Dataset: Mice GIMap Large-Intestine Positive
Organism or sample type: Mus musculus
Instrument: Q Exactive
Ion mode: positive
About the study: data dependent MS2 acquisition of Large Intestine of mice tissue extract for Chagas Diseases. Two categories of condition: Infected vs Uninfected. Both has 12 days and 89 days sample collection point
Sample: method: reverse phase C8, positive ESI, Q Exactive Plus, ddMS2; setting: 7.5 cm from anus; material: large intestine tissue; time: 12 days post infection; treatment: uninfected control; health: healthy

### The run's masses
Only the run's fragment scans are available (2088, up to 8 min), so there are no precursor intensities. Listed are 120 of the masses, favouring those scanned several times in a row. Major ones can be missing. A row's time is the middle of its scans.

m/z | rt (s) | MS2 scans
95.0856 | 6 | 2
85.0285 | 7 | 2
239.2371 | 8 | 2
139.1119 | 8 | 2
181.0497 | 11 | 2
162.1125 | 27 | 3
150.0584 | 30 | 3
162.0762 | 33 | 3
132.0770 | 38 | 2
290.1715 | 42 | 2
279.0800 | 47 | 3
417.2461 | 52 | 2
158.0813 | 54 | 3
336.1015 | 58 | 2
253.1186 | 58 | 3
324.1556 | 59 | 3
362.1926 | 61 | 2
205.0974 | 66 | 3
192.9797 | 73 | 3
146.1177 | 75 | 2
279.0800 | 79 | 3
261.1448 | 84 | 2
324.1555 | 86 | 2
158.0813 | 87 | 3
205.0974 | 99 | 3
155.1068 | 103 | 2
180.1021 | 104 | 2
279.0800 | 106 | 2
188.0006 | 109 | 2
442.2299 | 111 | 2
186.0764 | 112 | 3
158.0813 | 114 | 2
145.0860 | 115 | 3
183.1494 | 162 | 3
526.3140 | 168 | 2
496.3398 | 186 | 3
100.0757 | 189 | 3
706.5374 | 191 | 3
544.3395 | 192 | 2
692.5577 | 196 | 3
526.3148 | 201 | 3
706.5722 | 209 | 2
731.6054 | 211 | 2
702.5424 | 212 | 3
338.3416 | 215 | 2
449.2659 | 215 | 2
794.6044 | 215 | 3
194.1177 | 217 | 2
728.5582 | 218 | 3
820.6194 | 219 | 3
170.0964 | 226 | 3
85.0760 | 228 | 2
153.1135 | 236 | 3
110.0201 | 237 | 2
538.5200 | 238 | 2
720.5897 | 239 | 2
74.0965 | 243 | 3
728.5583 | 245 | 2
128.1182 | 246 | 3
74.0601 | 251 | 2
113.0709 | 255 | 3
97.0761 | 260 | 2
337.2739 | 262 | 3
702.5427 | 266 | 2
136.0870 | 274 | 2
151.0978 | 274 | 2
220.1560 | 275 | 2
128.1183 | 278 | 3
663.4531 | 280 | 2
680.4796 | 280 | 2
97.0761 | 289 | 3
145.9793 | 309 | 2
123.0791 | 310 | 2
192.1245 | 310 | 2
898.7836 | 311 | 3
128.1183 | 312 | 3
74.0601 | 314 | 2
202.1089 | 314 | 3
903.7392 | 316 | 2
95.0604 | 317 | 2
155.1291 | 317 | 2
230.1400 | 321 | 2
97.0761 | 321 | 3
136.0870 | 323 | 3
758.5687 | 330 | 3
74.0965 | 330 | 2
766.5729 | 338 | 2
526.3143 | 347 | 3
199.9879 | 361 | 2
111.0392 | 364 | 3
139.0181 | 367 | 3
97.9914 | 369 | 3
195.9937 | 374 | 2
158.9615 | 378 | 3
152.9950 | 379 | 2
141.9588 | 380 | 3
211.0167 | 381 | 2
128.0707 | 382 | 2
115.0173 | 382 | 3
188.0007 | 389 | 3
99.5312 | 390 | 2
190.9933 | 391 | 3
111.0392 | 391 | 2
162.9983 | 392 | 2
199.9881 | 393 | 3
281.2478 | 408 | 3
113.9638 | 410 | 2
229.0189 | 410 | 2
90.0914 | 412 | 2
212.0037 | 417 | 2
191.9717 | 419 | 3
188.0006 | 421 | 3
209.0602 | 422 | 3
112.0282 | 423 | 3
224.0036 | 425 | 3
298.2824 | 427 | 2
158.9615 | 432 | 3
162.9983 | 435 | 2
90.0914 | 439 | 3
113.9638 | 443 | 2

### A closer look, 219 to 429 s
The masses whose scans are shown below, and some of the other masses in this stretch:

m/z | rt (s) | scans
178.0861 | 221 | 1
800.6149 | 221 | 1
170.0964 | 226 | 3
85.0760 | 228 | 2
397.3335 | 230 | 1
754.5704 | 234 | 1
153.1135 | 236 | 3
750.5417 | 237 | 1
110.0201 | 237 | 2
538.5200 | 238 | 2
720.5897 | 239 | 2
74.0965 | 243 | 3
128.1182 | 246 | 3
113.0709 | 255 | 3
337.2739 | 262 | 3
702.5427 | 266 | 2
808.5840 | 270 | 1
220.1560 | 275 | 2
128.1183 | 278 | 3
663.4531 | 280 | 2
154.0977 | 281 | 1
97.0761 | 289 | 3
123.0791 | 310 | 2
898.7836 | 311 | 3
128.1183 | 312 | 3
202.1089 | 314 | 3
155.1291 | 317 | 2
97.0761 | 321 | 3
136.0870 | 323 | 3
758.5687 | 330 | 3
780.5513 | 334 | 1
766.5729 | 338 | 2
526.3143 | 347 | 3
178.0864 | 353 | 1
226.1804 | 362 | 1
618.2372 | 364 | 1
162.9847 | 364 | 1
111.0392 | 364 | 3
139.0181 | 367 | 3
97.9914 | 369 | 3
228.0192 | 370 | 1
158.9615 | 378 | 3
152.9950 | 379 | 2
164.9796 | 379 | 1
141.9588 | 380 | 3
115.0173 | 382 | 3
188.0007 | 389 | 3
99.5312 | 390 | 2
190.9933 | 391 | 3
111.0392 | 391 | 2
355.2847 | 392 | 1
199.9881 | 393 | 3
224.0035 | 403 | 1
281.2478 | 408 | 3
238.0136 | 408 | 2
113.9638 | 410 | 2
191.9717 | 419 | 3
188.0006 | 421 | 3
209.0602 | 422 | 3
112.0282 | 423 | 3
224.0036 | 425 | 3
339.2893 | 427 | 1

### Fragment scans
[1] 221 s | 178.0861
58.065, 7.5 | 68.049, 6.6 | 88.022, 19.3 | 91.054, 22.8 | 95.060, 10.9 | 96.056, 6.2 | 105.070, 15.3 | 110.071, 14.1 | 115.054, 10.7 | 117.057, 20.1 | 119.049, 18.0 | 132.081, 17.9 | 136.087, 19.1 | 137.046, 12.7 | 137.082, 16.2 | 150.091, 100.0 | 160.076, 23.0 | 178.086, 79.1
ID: C10H12NO2+; most likely C10H11NO2 as [M+H]+. No structure assigned.
Assigned peaks: 58.065 = C3H8N+ | 68.049 = C4H6N+ | 91.054 = C7H7+ (loss of C3H5NO2) | 105.070 = C8H9+ (loss of C2H3NO2) | 115.054 = C9H7+ (loss of CH5NO2) | 117.057 = C8H7N+• | 119.049 = C8H7O+ (loss of C2H5NO) | 132.081 = C9H10N+ (loss of CH2O2) | 150.091 = C9H12NO+ (loss of CO) | 160.076 = C10H10NO+ (loss of H2O) | 178.086 = precursor

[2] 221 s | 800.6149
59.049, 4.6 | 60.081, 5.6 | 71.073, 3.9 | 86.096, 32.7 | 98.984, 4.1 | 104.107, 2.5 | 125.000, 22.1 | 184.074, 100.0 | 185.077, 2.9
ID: The ion is C45H87NO8P+. Class: Glycerophospholipids.
Assigned peaks: 59.049 = C3H7O+ | 60.081 = C3H10N+ | 86.096 = C5H12N+ | 98.984 = H4O4P+ | 125.000 = C2H6O4P+ | 184.074 = C5H15NO4P+

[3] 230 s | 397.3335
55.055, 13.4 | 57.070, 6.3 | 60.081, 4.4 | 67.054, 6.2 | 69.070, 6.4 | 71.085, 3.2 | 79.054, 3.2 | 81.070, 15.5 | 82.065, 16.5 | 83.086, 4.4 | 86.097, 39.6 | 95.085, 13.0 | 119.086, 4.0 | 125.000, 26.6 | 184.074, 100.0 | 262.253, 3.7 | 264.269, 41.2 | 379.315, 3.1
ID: Fragments with one fitting formula: 95.085 C7H11+, 86.097 C5H12N+, 82.065 C5H8N+, 81.070 C6H9+, 69.070 C5H9+, 67.054 C5H7+, 57.070 C4H9+, 55.055 C4H7+. No confident formula. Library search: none.

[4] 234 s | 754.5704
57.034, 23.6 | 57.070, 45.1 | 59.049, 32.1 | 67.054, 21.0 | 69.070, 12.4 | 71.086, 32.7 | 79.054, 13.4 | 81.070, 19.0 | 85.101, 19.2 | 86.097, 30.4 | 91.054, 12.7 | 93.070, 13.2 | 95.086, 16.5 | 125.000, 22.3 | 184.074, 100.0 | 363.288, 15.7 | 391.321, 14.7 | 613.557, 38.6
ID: Tentative composition C43H81NO7P+.
Assigned peaks: 57.034 = C3H5O+ | 57.070 = C4H9+ | 59.049 = C3H7O+ | 67.054 = C5H7+ | 69.070 = C5H9+ | 71.086 = C5H11+ | 79.054 = C6H7+ | 81.070 = C6H9+ | 85.101 = C6H13+ | 86.097 = C5H12N+ | 91.054 = C7H7+ | 93.070 = C7H9+ | 95.086 = C7H11+ | 125.000 = C2H6O4P+ | 184.074 = C5H15NO4P+ | 363.288 = C23H39O3+ | 391.321 = C25H43O3+ | 613.557 = C41H73O3+

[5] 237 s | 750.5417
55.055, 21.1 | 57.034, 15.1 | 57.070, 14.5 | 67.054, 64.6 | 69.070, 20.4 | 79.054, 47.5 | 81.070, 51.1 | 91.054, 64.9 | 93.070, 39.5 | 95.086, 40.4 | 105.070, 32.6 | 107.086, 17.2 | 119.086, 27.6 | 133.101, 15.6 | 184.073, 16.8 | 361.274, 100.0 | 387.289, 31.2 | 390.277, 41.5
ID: The ion is C41H78NNaO7P+. Class: Glycerophospholipids. This ion alone may not settle the call.
Assigned peaks: 55.055 = C4H7+ | 57.034 = C3H5O+ | 57.070 = C4H9+ | 67.054 = C5H7+ | 69.070 = C5H9+ | 79.054 = C6H7+ | 81.070 = C6H9+ | 91.054 = C7H7+ | 93.070 = C7H9+ | 95.086 = C7H11+ | 105.070 = C8H9+ | 107.086 = C8H11+ | 119.086 = C9H11+ | 133.101 = C10H13+ | 361.274 = C23H37O3+ | 387.289 = C25H39O3+

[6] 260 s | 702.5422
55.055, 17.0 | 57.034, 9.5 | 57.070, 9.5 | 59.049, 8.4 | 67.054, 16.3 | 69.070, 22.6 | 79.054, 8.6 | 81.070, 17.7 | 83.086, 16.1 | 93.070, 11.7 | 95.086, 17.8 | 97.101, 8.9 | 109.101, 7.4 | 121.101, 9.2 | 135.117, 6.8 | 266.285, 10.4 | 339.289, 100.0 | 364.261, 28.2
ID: [M+H]+ of PE O-34:2, C39H76NO7P.
Assigned peaks: 55.055 = C4H7+ | 57.034 = C3H5O+ | 57.070 = C4H9+ | 59.049 = C3H7O+ | 67.054 = C5H7+ | 69.070 = C5H9+ | 79.054 = C6H7+ | 81.070 = C6H9+ | 83.086 = C6H11+ | 93.070 = C7H9+ | 95.086 = C7H11+ | 97.101 = C7H13+ | 109.101 = C8H13+ | 121.101 = C9H13+ | 135.117 = C10H15+ | 266.285 = C18H36N+ | 339.289 = C21H39O3+ | 364.261 = C18H39NO4P+

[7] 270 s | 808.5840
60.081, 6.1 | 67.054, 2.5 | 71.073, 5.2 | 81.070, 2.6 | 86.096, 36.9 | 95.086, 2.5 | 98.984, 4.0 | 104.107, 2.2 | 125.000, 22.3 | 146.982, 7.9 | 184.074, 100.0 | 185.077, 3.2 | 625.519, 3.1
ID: Tentative composition C44H84NNaO8P+.
Assigned peaks: 60.081 = C3H10N+ | 86.096 = C5H12N+ | 146.982 = C2H5NaO4P+

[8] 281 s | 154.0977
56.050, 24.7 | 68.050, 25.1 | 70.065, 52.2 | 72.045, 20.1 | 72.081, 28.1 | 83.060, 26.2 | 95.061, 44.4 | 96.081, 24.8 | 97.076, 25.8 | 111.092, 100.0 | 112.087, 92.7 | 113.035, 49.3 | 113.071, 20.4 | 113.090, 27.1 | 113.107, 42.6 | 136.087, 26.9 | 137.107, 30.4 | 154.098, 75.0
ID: The ion is C7H12N3O+.
Assigned peaks: 56.050 = C3H6N+ (loss of C4H6N2O) | 68.050 = C4H6N+ (loss of C3H6N2O) | 70.065 = C4H8N+ (loss of C3H4N2O) | 72.045 = C3H6NO+ (loss of C4H6N2) | 72.081 = C4H10N+ (loss of C3H2N2O) | 83.060 = C4H7N2+ (loss of C3H5NO) | 95.061 = C5H7N2+ (loss of C2H5NO) | 96.081 = C6H10N+ (loss of CH2N2O) | 97.076 = C5H9N2+ (loss of C2H3NO) | 111.092 = C6H11N2+ (loss of HNCO) | 112.087 = C5H10N3+ (loss of C2H2O) | 113.071 = C5H9N2O+ (loss of C2H3N) | 136.087 = C7H10N3+ (loss of H2O) | 154.098 = precursor
Candidates for C7H11N3O [M+H]+, with the chance of each: 0.33 N-Acetylhistamine, CC(=O)NCCc1c[nH]cn1 | 0.67 something else

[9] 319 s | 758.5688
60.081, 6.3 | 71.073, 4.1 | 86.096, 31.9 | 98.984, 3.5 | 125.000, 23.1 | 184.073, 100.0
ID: Lipid: PC 34:2 (C42H80NO8P, [M+H]+). Only the total of carbons and double bonds is known.
Assigned peaks: 60.081 = C3H10N+ | 86.096 = C5H12N+ | 125.000 = C2H6O4P+ | 184.073 = C5H15NO4P+

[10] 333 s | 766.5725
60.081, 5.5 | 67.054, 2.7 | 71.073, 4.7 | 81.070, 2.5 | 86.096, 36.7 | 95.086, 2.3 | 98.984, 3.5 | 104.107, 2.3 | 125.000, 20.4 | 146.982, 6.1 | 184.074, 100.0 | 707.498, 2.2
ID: The ion is C44H81NO7P+.
Assigned peaks: 60.081 = C3H10N+ | 86.096 = C5H12N+ | 125.000 = C2H6O4P+ | 184.074 = C5H15NO4P+

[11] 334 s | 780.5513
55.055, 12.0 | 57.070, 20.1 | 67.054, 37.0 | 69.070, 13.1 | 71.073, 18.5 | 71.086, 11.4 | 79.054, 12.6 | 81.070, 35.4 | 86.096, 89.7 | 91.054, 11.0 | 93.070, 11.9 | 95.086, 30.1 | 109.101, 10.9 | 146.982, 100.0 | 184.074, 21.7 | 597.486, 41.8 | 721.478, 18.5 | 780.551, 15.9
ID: This mass peaks at the same time as that of scan 9, and the two masses fit one molecule, C42H80NO8P, as [M+H]+ there and [M+Na]+ here. That would make the ion C42H80NNaO8P+.
Assigned peaks: 55.055 = C4H7+ | 57.070 = C4H9+ | 67.054 = C5H7+ | 69.070 = C5H9+ | 71.086 = C5H11+ | 79.054 = C6H7+ | 81.070 = C6H9+ | 86.096 = C5H12N+ | 91.054 = C7H7+ | 93.070 = C7H9+ | 95.086 = C7H11+ | 109.101 = C8H13+ | 146.982 = C2H5NaO4P+ | 721.478 = C39H71NaO8P+ (loss of C3H9N) | 780.551 = precursor

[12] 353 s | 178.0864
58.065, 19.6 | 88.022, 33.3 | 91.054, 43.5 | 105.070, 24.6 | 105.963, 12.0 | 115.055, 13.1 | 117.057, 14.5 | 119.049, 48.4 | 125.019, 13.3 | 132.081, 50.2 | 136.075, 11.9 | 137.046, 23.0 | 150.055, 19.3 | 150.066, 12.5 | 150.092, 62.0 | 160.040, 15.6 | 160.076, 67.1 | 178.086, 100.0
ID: The ion is C10H12NO2+.
Assigned peaks: 58.065 = C3H8N+ | 91.054 = C7H7+ (loss of C3H5NO2) | 105.070 = C8H9+ (loss of C2H3NO2) | 115.055 = C9H7+ (loss of CH5NO2) | 117.057 = C8H7N+• | 119.049 = C8H7O+ (loss of C2H5NO) | 132.081 = C9H10N+ (loss of CH2O2) | 136.075 = C8H10NO+ (loss of C2H2O) | 150.055 = C8H8NO2+ (loss of C2H4) | 150.092 = C9H12NO+ (loss of CO) | 160.076 = C10H10NO+ (loss of H2O) | 178.086 = precursor

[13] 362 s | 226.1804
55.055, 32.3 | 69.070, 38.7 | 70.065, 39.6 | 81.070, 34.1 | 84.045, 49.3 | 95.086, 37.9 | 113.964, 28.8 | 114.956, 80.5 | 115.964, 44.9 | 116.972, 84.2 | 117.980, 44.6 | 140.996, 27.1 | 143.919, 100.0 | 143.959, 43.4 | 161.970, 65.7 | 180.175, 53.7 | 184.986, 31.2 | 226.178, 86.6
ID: Losses from the precursor: CH2O2 to 180.175. Fragments with one fitting formula: 95.086 C7H11+, 84.045 C4H6NO+, 81.070 C6H9+, 70.065 C4H8N+, 69.070 C5H9+, 55.055 C4H7+. Often a marker: 84.045 (glutamate or glutamine fragment), 70.065 (proline immonium); isomers are possible. No confident formula. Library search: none.

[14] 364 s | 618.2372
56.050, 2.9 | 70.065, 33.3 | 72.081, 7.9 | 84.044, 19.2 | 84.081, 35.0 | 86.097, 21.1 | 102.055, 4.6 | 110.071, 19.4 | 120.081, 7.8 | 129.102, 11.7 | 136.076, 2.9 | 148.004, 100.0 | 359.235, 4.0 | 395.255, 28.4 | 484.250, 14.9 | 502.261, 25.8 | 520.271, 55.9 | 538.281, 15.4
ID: C26H45NNaO10S2+; most likely C26H45NO10S2 as [M+Na]+. No structure assigned.
Assigned peaks: 70.065 = C4H8N+ | 72.081 = C4H10N+ | 84.044 = C4H6NO+ | 84.081 = C5H10N+ | 86.097 = C5H12N+ | 102.055 = C4H8NO2+ | 120.081 = C8H10N+ | 484.250 = C25H40O7S+• | 520.271 = C26H43NNaO6S+ (loss of H2O4S) | 538.281 = C26H45NNaO7S+ (loss of SO3)
Candidates for C26H45NO10S2 [M+Na]+, with the chance of each: 0.10 CC(CCC(=O)NCCS(=O)(=O)O)C1CCC2C3C(OS(=O)(=O)O)CC4CC(O)CCC4(C)C3CC(O)C12C | 0.09 3-Sulfocholyltaurine, CC(CCC(=O)NCCS(=O)(=O)O)C1CCC2C3C(O)CC4CC(OS(=O)(=O)O)CCC4(C)C3CC(O)C12C | 0.06 CC(CCC(=O)NCCS(=O)(=O)O)C1CCC2C3C(OS(=O)(=O)O)C(O)C4CC(O)CCC4(C)C3CCC12C | 0.75 something else

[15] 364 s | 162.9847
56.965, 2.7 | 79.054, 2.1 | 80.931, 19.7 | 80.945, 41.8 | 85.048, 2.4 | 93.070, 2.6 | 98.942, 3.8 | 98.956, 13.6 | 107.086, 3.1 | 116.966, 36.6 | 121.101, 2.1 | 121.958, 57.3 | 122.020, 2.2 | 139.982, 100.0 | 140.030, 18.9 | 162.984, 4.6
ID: Reads as inorganic or metal-containing ion.

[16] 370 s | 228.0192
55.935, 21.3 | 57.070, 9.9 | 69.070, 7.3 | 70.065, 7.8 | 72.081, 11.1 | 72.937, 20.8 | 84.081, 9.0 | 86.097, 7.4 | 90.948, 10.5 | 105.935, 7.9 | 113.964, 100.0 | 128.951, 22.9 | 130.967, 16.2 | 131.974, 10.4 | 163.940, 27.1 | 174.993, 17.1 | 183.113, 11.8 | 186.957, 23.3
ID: Reads as inorganic or metal-containing ion.

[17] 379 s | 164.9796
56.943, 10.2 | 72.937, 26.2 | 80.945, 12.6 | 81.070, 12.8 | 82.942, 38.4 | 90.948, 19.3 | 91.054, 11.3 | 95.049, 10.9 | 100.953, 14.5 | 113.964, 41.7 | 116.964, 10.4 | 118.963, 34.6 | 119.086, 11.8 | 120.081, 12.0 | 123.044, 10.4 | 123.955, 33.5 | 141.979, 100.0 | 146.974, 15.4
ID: Reads as inorganic or metal-containing ion.

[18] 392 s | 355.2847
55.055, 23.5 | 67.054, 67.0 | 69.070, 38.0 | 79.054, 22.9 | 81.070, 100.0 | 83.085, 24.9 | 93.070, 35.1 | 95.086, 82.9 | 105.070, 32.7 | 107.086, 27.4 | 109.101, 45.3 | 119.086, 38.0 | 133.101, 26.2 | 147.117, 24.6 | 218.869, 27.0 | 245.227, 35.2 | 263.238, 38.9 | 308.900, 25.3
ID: C21H39O4+; most likely C21H38O4 as [M+H]+. No structure assigned.
Assigned peaks: 55.055 = C4H7+ | 67.054 = C5H7+ | 69.070 = C5H9+ | 79.054 = C6H7+ | 81.070 = C6H9+ | 83.085 = C6H11+ | 93.070 = C7H9+ | 95.086 = C7H11+ | 105.070 = C8H9+ | 107.086 = C8H11+ | 109.101 = C8H13+ | 119.086 = C9H11+ | 133.101 = C10H13+ | 147.117 = C11H15+ | 245.227 = C18H29+ | 263.238 = C18H31O+ (loss of C3H8O3)

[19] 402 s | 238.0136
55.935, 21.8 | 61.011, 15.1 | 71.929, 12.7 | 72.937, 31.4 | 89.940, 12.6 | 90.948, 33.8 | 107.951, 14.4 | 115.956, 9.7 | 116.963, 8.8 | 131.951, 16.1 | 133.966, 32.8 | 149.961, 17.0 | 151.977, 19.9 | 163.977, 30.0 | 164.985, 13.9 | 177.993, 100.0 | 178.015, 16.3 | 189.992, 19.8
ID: Reads as inorganic or metal-containing ion.

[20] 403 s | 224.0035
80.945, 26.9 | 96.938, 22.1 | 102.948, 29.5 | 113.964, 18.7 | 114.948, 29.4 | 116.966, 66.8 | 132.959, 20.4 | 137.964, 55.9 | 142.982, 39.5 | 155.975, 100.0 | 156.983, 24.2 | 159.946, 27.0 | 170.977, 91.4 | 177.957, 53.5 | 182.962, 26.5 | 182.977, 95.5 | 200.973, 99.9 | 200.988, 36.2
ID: Reads as inorganic or metal-containing ion.

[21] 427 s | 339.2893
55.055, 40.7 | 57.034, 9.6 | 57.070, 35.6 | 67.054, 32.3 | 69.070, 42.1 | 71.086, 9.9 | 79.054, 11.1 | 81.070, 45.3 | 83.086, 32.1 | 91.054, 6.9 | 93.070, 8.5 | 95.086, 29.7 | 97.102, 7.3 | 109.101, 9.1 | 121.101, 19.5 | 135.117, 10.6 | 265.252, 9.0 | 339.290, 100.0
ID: C21H39O3+; most likely C21H40O4 as [M+H-H2O]+. No structure assigned.
Assigned peaks: 55.055 = C4H7+ | 57.034 = C3H5O+ | 57.070 = C4H9+ | 67.054 = C5H7+ | 69.070 = C5H9+ | 71.086 = C5H11+ | 79.054 = C6H7+ | 81.070 = C6H9+ | 83.086 = C6H11+ | 91.054 = C7H7+ | 93.070 = C7H9+ | 95.086 = C7H11+ | 97.102 = C7H13+ | 109.101 = C8H13+ | 121.101 = C9H13+ | 135.117 = C10H15+ | 265.252 = C18H33O+ (loss of C3H6O2) | 339.290 = precursor

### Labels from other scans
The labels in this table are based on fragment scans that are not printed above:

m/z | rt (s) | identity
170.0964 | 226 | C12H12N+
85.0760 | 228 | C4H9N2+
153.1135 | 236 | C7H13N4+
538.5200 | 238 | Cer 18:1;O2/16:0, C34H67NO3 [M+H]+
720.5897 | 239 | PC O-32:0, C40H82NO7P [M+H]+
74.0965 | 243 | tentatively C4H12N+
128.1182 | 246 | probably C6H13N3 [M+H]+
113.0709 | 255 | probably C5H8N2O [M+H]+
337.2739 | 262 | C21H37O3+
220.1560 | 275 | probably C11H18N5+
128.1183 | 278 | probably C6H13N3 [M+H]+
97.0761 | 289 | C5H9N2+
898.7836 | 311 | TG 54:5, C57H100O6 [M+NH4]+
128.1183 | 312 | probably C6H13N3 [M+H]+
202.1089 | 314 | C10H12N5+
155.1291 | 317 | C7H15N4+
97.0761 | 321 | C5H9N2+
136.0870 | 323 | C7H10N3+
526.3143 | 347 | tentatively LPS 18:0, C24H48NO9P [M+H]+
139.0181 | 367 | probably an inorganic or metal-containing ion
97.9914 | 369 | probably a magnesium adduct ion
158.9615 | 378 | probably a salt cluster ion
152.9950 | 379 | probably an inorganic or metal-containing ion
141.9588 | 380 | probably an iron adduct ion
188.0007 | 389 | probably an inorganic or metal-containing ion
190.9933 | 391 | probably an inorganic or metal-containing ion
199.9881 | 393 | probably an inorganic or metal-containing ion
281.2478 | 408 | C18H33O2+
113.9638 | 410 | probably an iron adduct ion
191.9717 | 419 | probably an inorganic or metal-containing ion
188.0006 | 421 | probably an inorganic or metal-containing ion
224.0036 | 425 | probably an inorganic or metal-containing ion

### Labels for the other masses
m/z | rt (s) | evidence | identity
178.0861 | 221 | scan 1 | probably C10H11NO2 [M+H]+
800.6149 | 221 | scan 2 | C45H87NO8P+
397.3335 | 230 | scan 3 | unknown
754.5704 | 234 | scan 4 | tentatively C43H81NO7P+
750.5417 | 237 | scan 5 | probably C41H78NNaO7P+
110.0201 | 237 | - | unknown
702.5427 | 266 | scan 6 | PE O-34:2, C39H76NO7P [M+H]+
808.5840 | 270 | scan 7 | tentatively C44H84NNaO8P+
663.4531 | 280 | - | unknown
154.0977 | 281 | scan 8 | C7H12N3O+
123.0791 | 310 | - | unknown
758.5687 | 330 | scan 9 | PC 34:2, C42H80NO8P [M+H]+
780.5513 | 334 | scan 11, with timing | probably [M+Na]+ of the molecule that gives 758.5687 (PC 34:2)
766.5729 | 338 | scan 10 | C44H81NO7P+
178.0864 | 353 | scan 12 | C10H12NO2+
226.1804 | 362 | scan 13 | unknown
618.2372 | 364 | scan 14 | probably C26H45NO10S2 [M+Na]+
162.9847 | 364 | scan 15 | probably an inorganic or metal-containing ion
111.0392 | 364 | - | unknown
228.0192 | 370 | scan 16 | probably an inorganic or metal-containing ion
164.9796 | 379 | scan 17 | probably an inorganic or metal-containing ion
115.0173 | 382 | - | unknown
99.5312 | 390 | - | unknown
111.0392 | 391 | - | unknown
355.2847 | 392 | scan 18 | probably C21H38O4 [M+H]+
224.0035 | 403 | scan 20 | probably an inorganic or metal-containing ion
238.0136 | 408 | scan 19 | probably an inorganic or metal-containing ion
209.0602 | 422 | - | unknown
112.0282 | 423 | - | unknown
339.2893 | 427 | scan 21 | probably C21H40O4 [M+H-H2O]+

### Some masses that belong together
- At 330 s, 2 masses probably come from one molecule, PC 34:2 (C42H80NO8P): 758.5687 [M+H]+ and 780.5513 [M+Na]+.